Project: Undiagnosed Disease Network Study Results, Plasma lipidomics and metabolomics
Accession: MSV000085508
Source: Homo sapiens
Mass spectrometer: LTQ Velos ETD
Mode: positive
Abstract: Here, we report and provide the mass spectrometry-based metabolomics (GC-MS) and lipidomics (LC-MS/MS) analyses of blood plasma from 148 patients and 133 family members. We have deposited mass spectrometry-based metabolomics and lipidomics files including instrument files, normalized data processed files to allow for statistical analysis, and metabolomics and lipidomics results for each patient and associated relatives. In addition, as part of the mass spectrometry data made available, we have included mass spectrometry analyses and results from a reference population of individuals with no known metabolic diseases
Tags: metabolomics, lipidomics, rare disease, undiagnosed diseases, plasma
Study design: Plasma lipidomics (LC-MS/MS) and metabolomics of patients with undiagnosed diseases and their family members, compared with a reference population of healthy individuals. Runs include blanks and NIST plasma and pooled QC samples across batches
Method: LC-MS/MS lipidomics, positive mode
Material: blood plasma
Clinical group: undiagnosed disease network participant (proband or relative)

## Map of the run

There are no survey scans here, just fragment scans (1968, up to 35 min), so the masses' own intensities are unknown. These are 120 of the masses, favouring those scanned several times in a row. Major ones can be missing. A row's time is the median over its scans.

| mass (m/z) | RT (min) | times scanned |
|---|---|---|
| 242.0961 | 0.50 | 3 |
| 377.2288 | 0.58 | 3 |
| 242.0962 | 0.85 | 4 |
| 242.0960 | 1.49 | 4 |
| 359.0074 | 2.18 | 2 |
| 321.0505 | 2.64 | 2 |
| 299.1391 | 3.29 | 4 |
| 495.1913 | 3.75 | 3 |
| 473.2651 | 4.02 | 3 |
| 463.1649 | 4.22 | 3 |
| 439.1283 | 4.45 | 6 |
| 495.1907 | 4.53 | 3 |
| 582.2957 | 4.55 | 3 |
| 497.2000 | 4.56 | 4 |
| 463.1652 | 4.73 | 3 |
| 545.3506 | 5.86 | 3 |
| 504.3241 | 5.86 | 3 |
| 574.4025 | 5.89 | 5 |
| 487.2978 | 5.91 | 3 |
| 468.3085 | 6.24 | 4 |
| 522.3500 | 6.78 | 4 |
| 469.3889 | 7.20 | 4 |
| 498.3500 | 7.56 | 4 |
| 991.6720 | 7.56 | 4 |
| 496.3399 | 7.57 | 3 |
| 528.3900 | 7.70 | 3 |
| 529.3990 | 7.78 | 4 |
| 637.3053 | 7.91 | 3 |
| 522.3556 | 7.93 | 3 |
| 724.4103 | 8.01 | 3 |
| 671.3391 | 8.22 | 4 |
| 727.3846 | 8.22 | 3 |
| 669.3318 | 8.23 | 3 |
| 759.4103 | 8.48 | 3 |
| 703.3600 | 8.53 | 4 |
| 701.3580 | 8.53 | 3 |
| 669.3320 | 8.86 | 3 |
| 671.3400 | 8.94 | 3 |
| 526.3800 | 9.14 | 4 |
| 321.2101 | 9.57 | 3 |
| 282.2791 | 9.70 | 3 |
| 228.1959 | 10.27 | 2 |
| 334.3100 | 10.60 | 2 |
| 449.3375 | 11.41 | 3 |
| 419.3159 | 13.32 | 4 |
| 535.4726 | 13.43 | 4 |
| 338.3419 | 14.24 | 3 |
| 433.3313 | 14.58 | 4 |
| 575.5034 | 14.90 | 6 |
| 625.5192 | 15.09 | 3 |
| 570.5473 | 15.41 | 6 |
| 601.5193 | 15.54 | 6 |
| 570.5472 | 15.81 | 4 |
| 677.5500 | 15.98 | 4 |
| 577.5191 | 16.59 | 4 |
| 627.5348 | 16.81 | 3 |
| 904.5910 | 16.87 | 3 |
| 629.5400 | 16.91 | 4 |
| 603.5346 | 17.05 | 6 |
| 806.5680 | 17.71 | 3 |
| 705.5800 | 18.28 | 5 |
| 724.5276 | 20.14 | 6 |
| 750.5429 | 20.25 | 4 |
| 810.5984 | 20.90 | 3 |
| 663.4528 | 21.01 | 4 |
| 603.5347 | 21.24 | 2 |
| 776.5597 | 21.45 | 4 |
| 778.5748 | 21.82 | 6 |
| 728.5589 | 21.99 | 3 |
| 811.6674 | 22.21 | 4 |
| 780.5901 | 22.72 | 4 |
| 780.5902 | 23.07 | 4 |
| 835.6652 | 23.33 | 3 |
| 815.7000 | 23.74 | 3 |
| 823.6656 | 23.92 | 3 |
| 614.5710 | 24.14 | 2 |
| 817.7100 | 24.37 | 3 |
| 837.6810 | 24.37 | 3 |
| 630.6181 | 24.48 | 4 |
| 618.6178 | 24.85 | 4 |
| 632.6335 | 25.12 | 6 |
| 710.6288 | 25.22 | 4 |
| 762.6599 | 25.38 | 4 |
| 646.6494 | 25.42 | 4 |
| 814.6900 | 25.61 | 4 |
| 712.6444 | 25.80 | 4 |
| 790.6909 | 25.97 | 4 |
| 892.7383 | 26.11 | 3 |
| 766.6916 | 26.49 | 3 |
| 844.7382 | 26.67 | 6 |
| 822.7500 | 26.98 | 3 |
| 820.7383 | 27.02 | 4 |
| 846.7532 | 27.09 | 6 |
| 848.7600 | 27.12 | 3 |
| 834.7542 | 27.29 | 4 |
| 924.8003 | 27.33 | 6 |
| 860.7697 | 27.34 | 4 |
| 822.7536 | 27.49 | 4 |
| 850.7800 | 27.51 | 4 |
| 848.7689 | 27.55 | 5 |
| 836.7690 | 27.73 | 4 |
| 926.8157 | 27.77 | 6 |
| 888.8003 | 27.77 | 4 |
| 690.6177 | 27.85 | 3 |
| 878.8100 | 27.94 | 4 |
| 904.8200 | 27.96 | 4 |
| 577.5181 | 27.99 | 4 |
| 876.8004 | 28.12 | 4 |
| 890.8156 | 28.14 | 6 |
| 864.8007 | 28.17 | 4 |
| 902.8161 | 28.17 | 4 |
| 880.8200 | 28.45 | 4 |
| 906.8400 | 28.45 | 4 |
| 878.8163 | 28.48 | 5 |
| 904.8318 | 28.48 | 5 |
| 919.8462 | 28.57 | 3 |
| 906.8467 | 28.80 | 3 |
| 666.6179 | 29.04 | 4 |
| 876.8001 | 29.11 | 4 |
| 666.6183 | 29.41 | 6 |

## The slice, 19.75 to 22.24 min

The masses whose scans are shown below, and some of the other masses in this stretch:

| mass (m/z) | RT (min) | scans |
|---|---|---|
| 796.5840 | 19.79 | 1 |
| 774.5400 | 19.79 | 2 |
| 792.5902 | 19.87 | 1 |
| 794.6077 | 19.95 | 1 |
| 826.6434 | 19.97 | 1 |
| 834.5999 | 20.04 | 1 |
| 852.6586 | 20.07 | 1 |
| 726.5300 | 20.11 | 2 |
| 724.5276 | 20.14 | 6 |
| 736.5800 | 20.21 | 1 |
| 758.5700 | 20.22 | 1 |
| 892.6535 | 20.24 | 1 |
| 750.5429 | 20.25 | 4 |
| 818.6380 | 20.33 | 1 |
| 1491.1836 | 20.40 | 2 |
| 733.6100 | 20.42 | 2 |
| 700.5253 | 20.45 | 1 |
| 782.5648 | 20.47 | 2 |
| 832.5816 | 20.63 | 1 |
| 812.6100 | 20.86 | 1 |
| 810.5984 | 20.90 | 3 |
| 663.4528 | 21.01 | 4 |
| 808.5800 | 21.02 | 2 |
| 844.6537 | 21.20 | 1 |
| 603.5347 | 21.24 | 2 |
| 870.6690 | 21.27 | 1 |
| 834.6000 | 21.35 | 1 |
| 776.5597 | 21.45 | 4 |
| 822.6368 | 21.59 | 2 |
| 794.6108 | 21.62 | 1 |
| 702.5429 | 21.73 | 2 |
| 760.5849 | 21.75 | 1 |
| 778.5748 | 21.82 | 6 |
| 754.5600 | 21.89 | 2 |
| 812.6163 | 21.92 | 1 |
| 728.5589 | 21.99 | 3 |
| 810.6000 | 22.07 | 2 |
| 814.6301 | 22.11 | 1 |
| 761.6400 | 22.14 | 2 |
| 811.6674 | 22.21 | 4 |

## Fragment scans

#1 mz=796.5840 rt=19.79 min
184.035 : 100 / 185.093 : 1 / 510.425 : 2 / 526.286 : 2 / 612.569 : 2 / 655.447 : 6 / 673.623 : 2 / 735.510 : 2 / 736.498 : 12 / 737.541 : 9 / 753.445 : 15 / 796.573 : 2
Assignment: The ion is C45H83NO8P+. A better scan would help confirm this.

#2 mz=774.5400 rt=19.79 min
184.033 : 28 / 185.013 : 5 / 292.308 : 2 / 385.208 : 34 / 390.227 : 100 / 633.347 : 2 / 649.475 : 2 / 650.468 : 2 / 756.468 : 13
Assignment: Best ion formula, uncertain: C45H77NO7P+. A better scan would help confirm this.

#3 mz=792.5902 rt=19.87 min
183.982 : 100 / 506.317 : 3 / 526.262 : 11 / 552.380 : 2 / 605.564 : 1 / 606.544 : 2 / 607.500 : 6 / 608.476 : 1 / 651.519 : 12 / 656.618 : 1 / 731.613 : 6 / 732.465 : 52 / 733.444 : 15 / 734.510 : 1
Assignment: Best ion formula, uncertain: C46H83NO7P+. Some main peaks are unassigned, so the spectrum may be mixed.

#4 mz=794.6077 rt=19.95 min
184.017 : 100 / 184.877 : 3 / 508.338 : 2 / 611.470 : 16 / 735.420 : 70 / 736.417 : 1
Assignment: Best ion formula, uncertain: C46H85NO7P+. A better scan would help confirm this.

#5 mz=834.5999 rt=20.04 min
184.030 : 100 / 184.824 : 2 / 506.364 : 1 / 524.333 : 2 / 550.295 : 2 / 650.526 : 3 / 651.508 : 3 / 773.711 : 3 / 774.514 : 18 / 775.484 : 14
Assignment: Likely the lipid PC 40:6 (C48H84NO8P, [M+H]+). Estimated probability 0.71.

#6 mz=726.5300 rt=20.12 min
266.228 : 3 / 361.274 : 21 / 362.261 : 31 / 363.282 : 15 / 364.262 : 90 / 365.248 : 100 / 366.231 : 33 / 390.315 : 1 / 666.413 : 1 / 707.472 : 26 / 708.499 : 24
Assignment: Best ion formula, uncertain: C41H75NO7P+. What was isolated is the M+2 isotope of that ion. Estimated probability 0.58.

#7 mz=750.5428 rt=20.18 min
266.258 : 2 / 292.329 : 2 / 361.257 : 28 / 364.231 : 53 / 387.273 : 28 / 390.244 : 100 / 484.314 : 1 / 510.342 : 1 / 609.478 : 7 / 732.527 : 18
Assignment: Tentatively the lipid PE 38:4 (C43H78NO8P, [M+H-H2O]+). A better scan would help confirm this. Estimated probability 0.68.
Peak assignments:
  390.244 = C26H32NO2+

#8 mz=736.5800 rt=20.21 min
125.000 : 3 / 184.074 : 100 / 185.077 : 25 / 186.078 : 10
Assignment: Tentatively the lipid PC O-32:0;O (C40H82NO8P, [M+H]+). Estimated probability 0.83.
Peak assignments:
  184.074 = C5H15NO4P+

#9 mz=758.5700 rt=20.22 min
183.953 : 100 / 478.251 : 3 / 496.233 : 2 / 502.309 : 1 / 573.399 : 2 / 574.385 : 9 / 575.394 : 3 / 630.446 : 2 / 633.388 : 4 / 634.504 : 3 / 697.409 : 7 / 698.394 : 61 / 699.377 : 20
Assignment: Best ion formula, uncertain: C42H81NO8P+. A better scan would help confirm this. Some main peaks are unassigned, so the spectrum may be mixed.

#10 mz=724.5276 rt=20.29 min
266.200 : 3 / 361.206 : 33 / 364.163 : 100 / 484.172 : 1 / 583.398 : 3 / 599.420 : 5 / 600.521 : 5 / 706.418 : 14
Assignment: Best ion formula, uncertain: C41H75NO7P+. A better scan would help confirm this.

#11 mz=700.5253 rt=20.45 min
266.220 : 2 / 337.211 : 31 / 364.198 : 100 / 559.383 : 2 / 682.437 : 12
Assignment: Best ion formula, uncertain: C39H75NO7P+. A better scan would help confirm this.

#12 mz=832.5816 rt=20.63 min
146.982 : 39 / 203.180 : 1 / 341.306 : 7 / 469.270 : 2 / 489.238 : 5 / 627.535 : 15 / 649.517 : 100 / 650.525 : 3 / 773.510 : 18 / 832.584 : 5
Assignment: Tentatively the lipid PC 38:4 (C46H84NO8P, [M+Na]+). Estimated probability 0.50.
Peak assignments:
  832.584 = precursor
  773.510 = C43H75NaO8P+
  489.238 = C25H39NaO6P+
  341.306 = C21H41O3+
  146.982 = C2H5NaO4P+

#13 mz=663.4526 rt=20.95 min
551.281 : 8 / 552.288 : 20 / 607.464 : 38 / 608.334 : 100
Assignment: The ion is C42H64O4P+. A better scan would help confirm this. Some main peaks are unassigned, so the spectrum may be mixed.

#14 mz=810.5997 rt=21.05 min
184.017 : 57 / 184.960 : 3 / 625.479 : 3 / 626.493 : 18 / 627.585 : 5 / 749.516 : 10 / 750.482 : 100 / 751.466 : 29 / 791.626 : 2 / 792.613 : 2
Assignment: Best ion formula, uncertain: C46H85NO8P+. Some main peaks are unassigned, so the spectrum may be mixed.

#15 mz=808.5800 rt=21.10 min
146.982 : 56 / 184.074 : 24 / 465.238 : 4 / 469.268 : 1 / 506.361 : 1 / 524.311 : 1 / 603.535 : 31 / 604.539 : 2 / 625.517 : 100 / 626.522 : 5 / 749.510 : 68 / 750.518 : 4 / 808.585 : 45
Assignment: The ion is C44H84NNaO8P+. Estimated probability 0.95. Class: Glycerophospholipids.
Peak assignments:
  808.585 = precursor
  749.510 = C41H75NaO8P+
  146.982 = C2H5NaO4P+

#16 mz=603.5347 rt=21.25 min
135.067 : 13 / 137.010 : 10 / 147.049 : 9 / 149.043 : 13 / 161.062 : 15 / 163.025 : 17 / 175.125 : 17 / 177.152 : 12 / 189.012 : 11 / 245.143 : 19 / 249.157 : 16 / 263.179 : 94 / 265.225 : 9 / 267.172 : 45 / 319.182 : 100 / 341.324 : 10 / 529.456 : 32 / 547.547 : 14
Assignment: Best ion formula, uncertain: C39H71O4+. A better scan would help confirm this. Some main peaks are unassigned, so the spectrum may be mixed.

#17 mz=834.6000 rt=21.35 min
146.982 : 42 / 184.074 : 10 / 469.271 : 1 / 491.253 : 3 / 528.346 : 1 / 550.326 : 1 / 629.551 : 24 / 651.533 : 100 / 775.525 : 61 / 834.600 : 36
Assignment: Best ion formula, uncertain: C46H86NNaO8P+. Estimated probability 0.59. Class: Glycerophospholipids.
Peak assignments:
  834.600 = precursor
  775.525 = C43H77NaO8P+
  146.982 = C2H5NaO4P+

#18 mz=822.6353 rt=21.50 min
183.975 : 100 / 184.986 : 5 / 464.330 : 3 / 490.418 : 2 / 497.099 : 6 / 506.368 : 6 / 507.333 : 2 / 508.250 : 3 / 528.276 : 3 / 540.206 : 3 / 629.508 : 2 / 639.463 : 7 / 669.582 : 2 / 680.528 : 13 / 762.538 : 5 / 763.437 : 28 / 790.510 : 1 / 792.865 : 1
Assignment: Best ion formula, uncertain: C48H89NO7P+. A better scan would help confirm this.

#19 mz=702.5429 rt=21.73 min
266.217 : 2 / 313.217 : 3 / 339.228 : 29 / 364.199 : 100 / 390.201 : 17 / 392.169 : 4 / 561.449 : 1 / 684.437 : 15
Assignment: Best ion formula, uncertain: C39H77NO7P+. A better scan would help confirm this.

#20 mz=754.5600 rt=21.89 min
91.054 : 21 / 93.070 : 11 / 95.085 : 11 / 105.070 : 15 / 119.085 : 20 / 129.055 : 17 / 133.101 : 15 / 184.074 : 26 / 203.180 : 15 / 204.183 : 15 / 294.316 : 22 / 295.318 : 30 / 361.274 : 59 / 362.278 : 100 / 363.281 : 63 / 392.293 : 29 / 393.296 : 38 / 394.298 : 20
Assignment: By mass alone: 133.101 C10H13+, 129.055 C6H9O3+, 119.085 C9H11+, 105.070 C8H9+, 95.085 C7H11+, 93.070 C7H9+, 91.054 C7H7+. Possible markers: 91.054 (benzyl or tropylium). Formula: undetermined. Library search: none.

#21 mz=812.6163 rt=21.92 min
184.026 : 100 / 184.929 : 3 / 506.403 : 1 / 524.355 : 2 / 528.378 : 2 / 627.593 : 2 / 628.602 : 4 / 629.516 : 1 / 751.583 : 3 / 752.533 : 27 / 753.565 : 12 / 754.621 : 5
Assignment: Best ion formula, uncertain: C46H87NO8P+. A better scan would help confirm this. Some main peaks are unassigned, so the spectrum may be mixed.

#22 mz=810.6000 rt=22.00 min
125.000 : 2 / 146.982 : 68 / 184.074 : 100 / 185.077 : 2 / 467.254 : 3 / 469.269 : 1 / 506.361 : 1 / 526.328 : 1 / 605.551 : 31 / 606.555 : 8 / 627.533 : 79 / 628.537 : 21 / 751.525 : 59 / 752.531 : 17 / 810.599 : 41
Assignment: Best ion formula, uncertain: C44H86NNaO8P+. A better scan would help confirm this. Estimated probability 0.89.
Peak assignments:
  810.599 = precursor
  751.525 = C41H77NaO8P+
  146.982 = C2H5NaO4P+

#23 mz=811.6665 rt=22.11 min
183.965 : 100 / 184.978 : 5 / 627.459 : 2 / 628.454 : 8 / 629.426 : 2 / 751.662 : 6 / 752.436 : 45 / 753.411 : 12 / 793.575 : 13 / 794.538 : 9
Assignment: Best ion formula, uncertain: C47H92N2O6P+. A better scan would help confirm this.

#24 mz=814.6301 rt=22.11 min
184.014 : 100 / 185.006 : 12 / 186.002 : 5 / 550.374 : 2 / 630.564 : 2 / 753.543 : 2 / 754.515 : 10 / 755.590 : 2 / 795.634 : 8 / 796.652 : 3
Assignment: The ion is C46H89NO8P+. Estimated probability 0.92. Class: Glycerophospholipids. A better scan would help confirm this.

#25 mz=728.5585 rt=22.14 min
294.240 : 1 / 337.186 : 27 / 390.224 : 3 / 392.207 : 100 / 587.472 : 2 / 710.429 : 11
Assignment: Best ion formula, uncertain: C41H79NO7P+. A better scan would help confirm this.

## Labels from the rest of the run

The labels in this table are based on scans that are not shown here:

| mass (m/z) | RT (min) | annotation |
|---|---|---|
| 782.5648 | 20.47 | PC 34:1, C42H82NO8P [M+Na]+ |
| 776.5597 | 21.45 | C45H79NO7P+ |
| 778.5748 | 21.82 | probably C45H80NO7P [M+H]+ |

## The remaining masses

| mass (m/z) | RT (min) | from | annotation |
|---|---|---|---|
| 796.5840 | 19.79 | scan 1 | probably C45H83NO8P+ |
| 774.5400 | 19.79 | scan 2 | tentatively C45H77NO7P+ |
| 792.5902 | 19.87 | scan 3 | tentatively C46H83NO7P+ (the spectrum may be mixed) |
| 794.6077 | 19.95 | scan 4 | tentatively C46H85NO7P+ |
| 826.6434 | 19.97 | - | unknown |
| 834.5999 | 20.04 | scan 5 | likely PC 40:6, C48H84NO8P [M+H]+ |
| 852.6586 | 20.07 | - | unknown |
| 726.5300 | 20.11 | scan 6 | perhaps an isotope peak of C41H75NO7P+ |
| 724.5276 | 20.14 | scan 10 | tentatively C41H75NO7P+ |
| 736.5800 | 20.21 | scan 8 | tentatively PC O-32:0;O, C40H82NO8P [M+H]+ |
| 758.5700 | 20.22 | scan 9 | tentatively C42H81NO8P+ (the spectrum may be mixed) |
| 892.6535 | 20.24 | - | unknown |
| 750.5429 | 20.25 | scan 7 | tentatively PE 38:4, C43H78NO8P [M+H-H2O]+ |
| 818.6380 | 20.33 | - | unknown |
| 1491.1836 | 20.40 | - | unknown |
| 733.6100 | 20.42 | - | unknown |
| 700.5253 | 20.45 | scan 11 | tentatively C39H75NO7P+ |
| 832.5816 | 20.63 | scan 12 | tentatively PC 38:4, C46H84NO8P [M+Na]+ |
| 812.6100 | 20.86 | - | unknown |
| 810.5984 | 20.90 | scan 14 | tentatively C46H85NO8P+ (the spectrum may be mixed) |
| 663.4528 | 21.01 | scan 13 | probably C42H64O4P+ (the spectrum may be mixed) |
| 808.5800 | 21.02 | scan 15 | C44H84NNaO8P+ |
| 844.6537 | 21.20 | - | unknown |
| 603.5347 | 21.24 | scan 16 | tentatively C39H71O4+ (the spectrum may be mixed) |
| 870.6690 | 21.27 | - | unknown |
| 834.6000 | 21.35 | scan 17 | tentatively C46H86NNaO8P+ |
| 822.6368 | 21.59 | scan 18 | tentatively C48H89NO7P+ |
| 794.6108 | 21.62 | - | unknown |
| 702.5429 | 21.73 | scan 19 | tentatively C39H77NO7P+ |
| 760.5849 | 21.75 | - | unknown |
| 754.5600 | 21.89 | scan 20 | unknown |
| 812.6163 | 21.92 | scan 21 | tentatively C46H87NO8P+ (the spectrum may be mixed) |
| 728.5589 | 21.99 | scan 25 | tentatively C41H79NO7P+ |
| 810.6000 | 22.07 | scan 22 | tentatively C44H86NNaO8P+ |
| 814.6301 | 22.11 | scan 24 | probably C46H89NO8P+ |
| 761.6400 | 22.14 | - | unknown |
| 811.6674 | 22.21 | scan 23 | tentatively C47H92N2O6P+ |